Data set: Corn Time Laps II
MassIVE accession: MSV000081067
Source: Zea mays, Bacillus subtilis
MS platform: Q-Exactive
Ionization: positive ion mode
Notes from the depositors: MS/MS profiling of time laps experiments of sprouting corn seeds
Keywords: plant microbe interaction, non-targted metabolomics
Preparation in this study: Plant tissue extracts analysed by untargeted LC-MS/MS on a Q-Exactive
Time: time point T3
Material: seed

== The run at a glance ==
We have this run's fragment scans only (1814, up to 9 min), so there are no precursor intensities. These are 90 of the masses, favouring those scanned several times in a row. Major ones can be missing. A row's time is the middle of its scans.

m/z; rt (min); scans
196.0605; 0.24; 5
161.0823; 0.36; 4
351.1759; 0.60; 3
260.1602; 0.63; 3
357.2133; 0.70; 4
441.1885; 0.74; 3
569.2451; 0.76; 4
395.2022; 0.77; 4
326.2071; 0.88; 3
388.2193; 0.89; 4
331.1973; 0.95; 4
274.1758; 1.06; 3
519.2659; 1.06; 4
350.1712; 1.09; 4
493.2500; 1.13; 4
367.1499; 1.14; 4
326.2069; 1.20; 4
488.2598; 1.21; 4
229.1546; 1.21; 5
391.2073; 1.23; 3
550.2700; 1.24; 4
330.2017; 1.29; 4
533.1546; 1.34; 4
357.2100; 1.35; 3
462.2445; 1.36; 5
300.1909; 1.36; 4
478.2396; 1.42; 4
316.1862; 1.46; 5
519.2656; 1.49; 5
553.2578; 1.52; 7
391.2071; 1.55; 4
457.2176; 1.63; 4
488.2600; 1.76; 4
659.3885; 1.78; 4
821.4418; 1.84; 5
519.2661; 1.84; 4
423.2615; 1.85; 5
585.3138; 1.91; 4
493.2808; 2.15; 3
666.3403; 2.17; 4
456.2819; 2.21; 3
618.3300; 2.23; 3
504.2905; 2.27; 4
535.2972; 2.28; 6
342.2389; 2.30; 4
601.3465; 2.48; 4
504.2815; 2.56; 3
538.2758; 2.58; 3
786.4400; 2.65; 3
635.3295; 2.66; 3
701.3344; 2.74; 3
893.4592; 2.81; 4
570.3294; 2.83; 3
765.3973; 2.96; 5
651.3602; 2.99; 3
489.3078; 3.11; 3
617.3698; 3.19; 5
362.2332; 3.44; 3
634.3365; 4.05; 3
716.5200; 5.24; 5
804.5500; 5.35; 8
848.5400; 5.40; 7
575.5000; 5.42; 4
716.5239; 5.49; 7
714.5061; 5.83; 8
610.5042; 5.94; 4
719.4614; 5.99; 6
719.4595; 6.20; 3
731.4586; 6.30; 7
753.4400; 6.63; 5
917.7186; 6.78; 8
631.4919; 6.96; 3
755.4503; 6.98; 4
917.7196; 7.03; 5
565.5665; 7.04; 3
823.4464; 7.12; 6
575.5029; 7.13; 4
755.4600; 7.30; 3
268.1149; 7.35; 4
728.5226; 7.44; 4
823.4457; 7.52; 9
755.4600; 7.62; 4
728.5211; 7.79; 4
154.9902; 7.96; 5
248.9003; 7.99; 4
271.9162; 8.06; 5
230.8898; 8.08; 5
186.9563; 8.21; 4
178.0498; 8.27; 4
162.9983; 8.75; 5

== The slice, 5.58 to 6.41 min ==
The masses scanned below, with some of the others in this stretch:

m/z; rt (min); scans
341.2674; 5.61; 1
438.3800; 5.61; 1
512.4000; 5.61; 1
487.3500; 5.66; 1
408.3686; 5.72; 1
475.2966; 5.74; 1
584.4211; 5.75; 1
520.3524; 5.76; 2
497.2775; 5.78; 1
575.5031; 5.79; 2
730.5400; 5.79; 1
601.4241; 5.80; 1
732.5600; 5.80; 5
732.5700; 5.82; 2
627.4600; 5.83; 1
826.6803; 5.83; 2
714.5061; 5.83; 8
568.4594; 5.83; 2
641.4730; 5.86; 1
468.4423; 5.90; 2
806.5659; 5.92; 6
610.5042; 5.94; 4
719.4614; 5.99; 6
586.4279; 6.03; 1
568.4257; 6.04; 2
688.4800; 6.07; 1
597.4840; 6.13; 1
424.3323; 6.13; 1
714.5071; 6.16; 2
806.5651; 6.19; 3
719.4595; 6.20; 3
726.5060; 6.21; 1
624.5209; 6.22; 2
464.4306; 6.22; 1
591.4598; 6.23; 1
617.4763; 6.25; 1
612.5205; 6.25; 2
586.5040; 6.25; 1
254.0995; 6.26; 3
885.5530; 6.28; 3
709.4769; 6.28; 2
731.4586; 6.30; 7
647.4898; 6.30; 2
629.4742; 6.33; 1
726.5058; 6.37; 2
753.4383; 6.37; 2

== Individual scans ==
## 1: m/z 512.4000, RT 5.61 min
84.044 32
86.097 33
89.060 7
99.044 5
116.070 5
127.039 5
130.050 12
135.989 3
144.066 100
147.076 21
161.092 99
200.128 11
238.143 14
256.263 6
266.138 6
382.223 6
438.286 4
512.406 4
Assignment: Fragments with one fitting formula: 161.092 C6H13N2O3+, 147.076 C5H11N2O3+, 144.066 C6H10NO3+, 130.050 C5H8NO3+, 89.060 C4H9O2+, 86.097 C5H12N+, 84.044 C4H6NO+.

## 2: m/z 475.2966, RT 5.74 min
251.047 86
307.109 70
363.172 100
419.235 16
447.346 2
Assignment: [M+H]+ of C28H43O4P; best candidate, uncertain: bis(2,4-ditert-butylphenyl) hydrogen phosphate, CC(C)(C)c1ccc(OP(=O)(O)Oc2ccc(C(C)(C)C)cc2C(C)(C)C)c(C(C)(C)C)c1. Likely class: Organic phosphoric acids and derivatives.
Peak assignments: 419.235: C24H36O4P+ (loss of C4H8); 363.172: C20H28O4P+ (loss of C8H16); 307.109: C16H20O4P+ (loss of C12H24); 251.047: C12H12O4P+
Possible structures for C28H43O4P [M+H]+ (probability): bis(2,4-ditert-butylphenyl) hydrogen phosphate, CC(C)(C)c1ccc(OP(=O)(O)Oc2ccc(C(C)(C)C)cc2C(C)(C)C)c(C(C)(C)C)c1, p=59%; other, p=41%

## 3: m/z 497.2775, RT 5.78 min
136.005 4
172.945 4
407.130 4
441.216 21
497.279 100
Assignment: Elutes with scan 2, and together they fit one molecule, C28H43O4P, as [M+H]+ there and [M+Na]+ here. [M+Na]+ of C28H43O4P; best candidate, uncertain: bis(2,4-ditert-butylphenyl) hydrogen phosphate, CC(C)(C)c1ccc(OP(=O)(O)Oc2ccc(C(C)(C)C)cc2C(C)(C)C)c(C(C)(C)C)c1. Likely class: Organic phosphoric acids and derivatives. Another ion of the same compound would help confirm this.
Peak assignments: 497.279: precursor; 441.216: C24H35NaO4P+ (loss of C4H8)

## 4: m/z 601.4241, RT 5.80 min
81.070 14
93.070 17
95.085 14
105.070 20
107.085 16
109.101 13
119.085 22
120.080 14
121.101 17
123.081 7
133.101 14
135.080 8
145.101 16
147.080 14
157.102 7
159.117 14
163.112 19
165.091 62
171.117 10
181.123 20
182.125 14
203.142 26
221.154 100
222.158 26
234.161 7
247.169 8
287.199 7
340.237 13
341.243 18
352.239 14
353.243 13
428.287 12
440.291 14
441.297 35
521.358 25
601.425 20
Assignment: Fragments with one fitting formula: 171.117 C13H15+, 159.117 C12H15+, 157.102 C12H13+, 145.101 C11H13+, 133.101 C10H13+, 123.081 C8H11O+, 121.101 C9H13+, 120.080 C8H10N+, 119.085 C9H11+, 109.101 C8H13+, 107.085 C8H11+, 105.070 C8H9+, 95.085 C7H11+, 93.070 C7H9+, 81.070 C6H9+.

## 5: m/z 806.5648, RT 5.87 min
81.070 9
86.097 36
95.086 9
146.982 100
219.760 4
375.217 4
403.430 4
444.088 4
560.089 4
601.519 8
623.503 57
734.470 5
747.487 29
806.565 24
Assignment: Best ion formula, uncertain: C44H82NNaO8P+. Likely class: Glycerophospholipids.
Peak assignments: 806.565: precursor; 734.470: C39H70NNaO8P+ (loss of C5H12); 146.982: C2H5NaO4P+; 95.086: C7H11+; 86.097: C5H12N+; 81.070: C6H9+

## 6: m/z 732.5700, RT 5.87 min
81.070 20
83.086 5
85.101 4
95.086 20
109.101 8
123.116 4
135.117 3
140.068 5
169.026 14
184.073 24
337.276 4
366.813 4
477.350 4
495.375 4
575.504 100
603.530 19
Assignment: Mass differences fit C5H7NO3 to 603.530. Fragments with one fitting formula: 109.101 C8H13+, 95.086 C7H11+, 83.086 C6H11+, 81.070 C6H9+.

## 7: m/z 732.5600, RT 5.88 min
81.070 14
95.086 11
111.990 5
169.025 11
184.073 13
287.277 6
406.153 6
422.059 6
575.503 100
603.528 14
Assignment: Fragments with one fitting formula: 95.086 C7H11+, 81.070 C6H9+.

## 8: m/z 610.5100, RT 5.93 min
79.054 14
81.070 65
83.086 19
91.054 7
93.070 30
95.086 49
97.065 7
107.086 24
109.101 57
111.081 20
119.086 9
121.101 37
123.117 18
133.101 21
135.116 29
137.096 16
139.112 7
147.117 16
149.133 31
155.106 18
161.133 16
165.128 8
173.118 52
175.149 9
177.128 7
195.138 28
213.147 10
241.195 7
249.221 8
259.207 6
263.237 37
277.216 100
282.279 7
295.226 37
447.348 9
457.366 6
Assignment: Fragments with one fitting formula: 173.118 C9H17O3+, 165.128 C11H17O+, 161.133 C12H17+, 149.133 C11H17+, 147.117 C11H15+, 137.096 C9H13O+, 135.116 C10H15+, 133.101 C10H13+, 123.117 C9H15+, 121.101 C9H13+, 119.086 C9H11+, 111.081 C7H11O+, 109.101 C8H13+, 107.086 C8H11+, 95.086 C7H11+, 93.070 C7H9+, 91.054 C7H7+, 83.086 C6H11+, 81.070 C6H9+, 79.054 C6H7+.

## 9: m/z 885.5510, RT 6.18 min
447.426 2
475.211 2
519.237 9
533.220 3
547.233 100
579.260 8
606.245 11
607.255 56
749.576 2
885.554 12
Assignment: [M+H]+ of C55H72N4O6; a weak lead is Pheophytin-b, C=Cc1c(C)c2cc3nc(c4c5[nH]c(cc6nc(cc1[nH]2)C(C=O)=C6CC)c(C)c5C(=O)C4C(=O)OC)C(CCC(=O)OCC=C(C)CCCC(C)CCCC(C)CCCC(C)C)C3C or something close to it. Likely class: Tetrapyrroles and derivatives.
Peak assignments: 885.554: precursor; 607.255: C35H35N4O6+; 606.245: C35H34N4O6+•; 579.260: C34H35N4O5+; 547.233: C33H31N4O4+

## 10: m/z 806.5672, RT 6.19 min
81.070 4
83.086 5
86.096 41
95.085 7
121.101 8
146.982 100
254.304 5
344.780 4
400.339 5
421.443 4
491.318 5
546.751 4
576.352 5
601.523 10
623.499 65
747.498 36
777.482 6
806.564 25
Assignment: Best ion formula, uncertain: C44H82NNaO8P+. Likely class: Glycerophospholipids.
Peak assignments: 806.564: precursor; 146.982: C2H5NaO4P+; 121.101: C9H13+; 95.085: C7H11+; 86.096: C5H12N+; 83.086: C6H11+; 81.070: C6H9+

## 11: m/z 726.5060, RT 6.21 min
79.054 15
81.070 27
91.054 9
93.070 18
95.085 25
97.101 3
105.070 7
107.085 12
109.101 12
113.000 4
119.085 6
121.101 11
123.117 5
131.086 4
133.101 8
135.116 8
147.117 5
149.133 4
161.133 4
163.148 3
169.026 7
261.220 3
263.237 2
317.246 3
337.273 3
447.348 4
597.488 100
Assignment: [M+NH4]+ of C40H69O8P; a weak lead is CCC=CCC=CCC=CCCCCCCCC(=O)OC(COC(=O)CCCCCCCC=CCC=CCCCCC)COP(=O)(O)OC or something close to it. Likely class: Glycerophospholipids.
Peak assignments: 169.026: C4H10O5P+; 149.133: C11H17+; 147.117: C11H15+; 135.116: C10H15+; 133.101: C10H13+; 131.086: C10H11+; 123.117: C9H15+; 121.101: C9H13+; 119.085: C9H11+; 113.000: CH6O4P+; 109.101: C8H13+; 107.085: C8H11+; 105.070: C8H9+; 95.085: C7H11+; 93.070: C7H9+; 91.054: C7H7+; 81.070: C6H9+; 79.054: C6H7+

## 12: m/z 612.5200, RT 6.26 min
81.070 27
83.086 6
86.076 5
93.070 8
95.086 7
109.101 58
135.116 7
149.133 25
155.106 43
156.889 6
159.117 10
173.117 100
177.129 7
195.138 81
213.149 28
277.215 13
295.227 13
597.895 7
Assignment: Best ion formula, uncertain: C36H70NO6+.
Peak assignments: 295.227: C18H31O3+; 277.215: C18H29O2+; 213.149: C12H21O3+; 195.138: C12H19O2+; 173.117: C9H17O3+; 159.117: C12H15+; 155.106: C9H15O2+; 149.133: C11H17+; 135.116: C10H15+; 109.101: C8H13+; 95.086: C7H11+; 93.070: C7H9+; 83.086: C6H11+; 81.070: C6H9+

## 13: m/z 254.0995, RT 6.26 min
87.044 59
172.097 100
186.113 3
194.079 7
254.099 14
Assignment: [M+Na]+ of C10H17NO5; best candidate, uncertain: 2-[acetyl(2-acetyloxyethyl)amino]ethyl acetate, CC(=O)OCCN(CCOC(C)=O)C(C)=O. Likely class: Carboxylic acids and derivatives.
Peak assignments: 254.099: precursor; 194.079: C8H13NNaO3+ (loss of C2H4O2); 172.097: C8H14NO3+ (loss of C2H3NaO2); 87.044: C4H7O2+ (loss of C6H10NNaO3)
Possible structures for C10H17NO5 [M+Na]+ (probability): 2-[acetyl(2-acetyloxyethyl)amino]ethyl acetate, CC(=O)OCCN(CCOC(C)=O)C(C)=O, p=65%; other, p=35%

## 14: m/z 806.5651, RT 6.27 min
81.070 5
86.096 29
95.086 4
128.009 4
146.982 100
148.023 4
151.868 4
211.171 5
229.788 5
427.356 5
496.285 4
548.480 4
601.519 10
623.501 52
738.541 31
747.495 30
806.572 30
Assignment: Best ion formula, uncertain: C44H82NNaO8P+. Likely class: Glycerophospholipids.
Peak assignments: 806.572: precursor; 747.495: C41H73NaO8P+ (loss of C3H9N); 146.982: C2H5NaO4P+; 95.086: C7H11+; 86.096: C5H12N+; 81.070: C6H9+

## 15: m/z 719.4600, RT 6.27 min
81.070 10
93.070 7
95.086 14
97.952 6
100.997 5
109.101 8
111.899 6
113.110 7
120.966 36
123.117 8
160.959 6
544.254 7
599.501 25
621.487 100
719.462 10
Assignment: Best ion formula, uncertain: C39H69NaO8P+.
Peak assignments: 719.462: precursor; 621.487: C39H66NaO4+ (loss of H3PO4); 599.501: C37H68NaO4+ (loss of C2HO4P); 123.117: C9H15+; 109.101: C8H13+; 95.086: C7H11+; 93.070: C7H9+; 81.070: C6H9+

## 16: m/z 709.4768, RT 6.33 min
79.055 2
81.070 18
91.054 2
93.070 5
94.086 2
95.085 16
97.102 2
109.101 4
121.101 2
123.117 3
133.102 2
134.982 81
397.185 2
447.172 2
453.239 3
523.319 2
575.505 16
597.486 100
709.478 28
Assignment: Likely formula C38H71O8P ([M+Na]+, ion C38H71NaO8P+). Likely class: Glycerophospholipids.
Peak assignments: 709.478: precursor; 575.505: C37H67O4+ (loss of CH4NaO4P); 134.982: CH5NaO4P+; 109.101: C8H13+; 95.085: C7H11+; 93.070: C7H9+; 81.070: C6H9+

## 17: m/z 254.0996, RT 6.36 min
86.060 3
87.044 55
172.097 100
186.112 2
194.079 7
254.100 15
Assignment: [M+Na]+ of C10H17NO5; best candidate, uncertain: 2-[acetyl(2-acetyloxyethyl)amino]ethyl acetate, CC(=O)OCCN(CCOC(C)=O)C(C)=O. Likely class: Carboxylic acids and derivatives.
Peak assignments: 254.100: precursor; 194.079: C8H13NNaO3+ (loss of C2H4O2); 172.097: C8H14NO3+ (loss of C2H3NaO2); 87.044: C4H7O2+ (loss of C6H10NNaO3)
Possible structures for C10H17NO5 [M+Na]+ (probability): 2-[acetyl(2-acetyloxyethyl)amino]ethyl acetate, CC(=O)OCCN(CCOC(C)=O)C(C)=O, p=65%; other, p=35%

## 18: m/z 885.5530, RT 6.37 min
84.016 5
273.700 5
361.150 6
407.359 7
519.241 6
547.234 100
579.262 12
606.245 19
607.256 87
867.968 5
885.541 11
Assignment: [M+H]+ of C55H72N4O6; a weak lead is Pheophytin-b, C=Cc1c(C)c2cc3nc(c4c5[nH]c(cc6nc(cc1[nH]2)C(C=O)=C6CC)c(C)c5C(=O)C4C(=O)OC)C(CCC(=O)OCC=C(C)CCCC(C)CCCC(C)CCCC(C)C)C3C or something close to it. Likely class: Tetrapyrroles and derivatives.
Peak assignments: 607.256: C35H35N4O6+; 606.245: C35H34N4O6+•; 579.262: C34H35N4O5+; 547.234: C33H31N4O4+; 519.241: C32H31N4O3+; 407.359: C20H47N4O4+; 361.150: C17H21N4O5+

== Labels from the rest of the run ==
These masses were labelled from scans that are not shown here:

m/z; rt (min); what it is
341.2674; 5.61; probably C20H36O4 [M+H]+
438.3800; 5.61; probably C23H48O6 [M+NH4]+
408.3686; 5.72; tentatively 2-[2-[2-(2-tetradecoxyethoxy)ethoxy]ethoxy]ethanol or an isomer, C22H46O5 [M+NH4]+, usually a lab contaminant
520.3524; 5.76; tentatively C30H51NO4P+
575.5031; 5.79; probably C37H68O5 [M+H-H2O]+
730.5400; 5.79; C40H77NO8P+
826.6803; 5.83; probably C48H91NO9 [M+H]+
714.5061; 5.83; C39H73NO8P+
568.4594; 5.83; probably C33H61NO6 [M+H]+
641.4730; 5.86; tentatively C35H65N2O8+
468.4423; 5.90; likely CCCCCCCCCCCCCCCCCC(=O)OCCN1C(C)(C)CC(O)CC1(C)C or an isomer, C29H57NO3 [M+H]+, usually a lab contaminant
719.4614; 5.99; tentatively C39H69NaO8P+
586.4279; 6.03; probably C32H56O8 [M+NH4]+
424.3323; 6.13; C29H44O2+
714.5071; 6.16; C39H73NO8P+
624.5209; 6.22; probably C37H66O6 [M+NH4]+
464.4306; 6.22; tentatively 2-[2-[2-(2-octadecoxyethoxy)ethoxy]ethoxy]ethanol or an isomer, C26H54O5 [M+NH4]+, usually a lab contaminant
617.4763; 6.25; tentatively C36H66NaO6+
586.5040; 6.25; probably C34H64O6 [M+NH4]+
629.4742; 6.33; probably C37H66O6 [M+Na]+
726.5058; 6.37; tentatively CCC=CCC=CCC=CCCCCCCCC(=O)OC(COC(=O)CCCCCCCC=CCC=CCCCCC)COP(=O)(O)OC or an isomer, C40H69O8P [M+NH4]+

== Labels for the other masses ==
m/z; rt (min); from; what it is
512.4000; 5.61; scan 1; not assigned
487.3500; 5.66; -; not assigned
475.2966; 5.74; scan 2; tentatively bis(2,4-ditert-butylphenyl) hydrogen phosphate, C28H43O4P [M+H]+, usually a lab contaminant
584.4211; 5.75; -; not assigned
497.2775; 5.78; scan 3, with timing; probably [M+Na]+ of the molecule that gives 475.2966 (C28H43O4P), usually a lab contaminant
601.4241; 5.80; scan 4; not assigned
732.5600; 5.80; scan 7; not assigned
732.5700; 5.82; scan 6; not assigned
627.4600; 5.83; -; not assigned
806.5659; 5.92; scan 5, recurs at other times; tentatively C44H82NNaO8P+ (perhaps background, or a peak's tail)
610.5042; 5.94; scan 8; not assigned
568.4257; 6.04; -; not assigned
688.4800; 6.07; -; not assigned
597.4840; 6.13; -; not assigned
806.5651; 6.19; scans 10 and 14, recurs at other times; tentatively C44H82NNaO8P+ (perhaps background, or a peak's tail)
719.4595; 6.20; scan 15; tentatively C39H69NaO8P+
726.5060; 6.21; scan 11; tentatively CCC=CCC=CCC=CCCCCCCCC(=O)OC(COC(=O)CCCCCCCC=CCC=CCCCCC)COP(=O)(O)OC or an isomer, C40H69O8P [M+NH4]+
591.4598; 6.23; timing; probably [M+Na]+ of the molecule that gives 586.5040 (C34H64O6)
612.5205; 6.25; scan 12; tentatively C36H70NO6+
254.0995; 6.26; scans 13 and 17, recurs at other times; tentatively 2-[acetyl(2-acetyloxyethyl)amino]ethyl acetate, C10H17NO5 [M+Na]+, usually a lab contaminant (perhaps background, or a peak's tail)
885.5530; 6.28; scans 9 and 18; tentatively Pheophytin-b or an isomer, C55H72N4O6 [M+H]+
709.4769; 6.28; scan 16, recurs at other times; probably C38H71O8P [M+Na]+ (perhaps background, or a peak's tail)
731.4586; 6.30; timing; probably [M+Na]+ of the molecule that gives 726.5058 (C40H69O8P)
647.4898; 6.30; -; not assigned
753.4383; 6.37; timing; probably [M+2Na-H]+ of the molecule that gives 726.5058 (C40H69O8P)

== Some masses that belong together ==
- At 5.74 min, 2 masses probably come from one molecule, tentatively bis(2,4-ditert-butylphenyl) hydrogen phosphate (C28H43O4P), usually a lab contaminant: 475.2966 [M+H]+ and 497.2775 [M+Na]+.
- At 6.25 min, 2 masses probably come from one molecule, C34H64O6: 586.5040 [M+NH4]+ and 591.4598 [M+Na]+.
- At 6.37 min, 3 masses probably come from one molecule, tentatively CCC=CCC=CCC=CCCCCCCCC(=O)OC(COC(=O)CCCCCCCC=CCC=CCCCCC)COP(=O)(O)OC or an isomer (C40H69O8P): 726.5058 [M+NH4]+, 731.4586 [M+Na]+ and 753.4383 [M+2Na-H]+.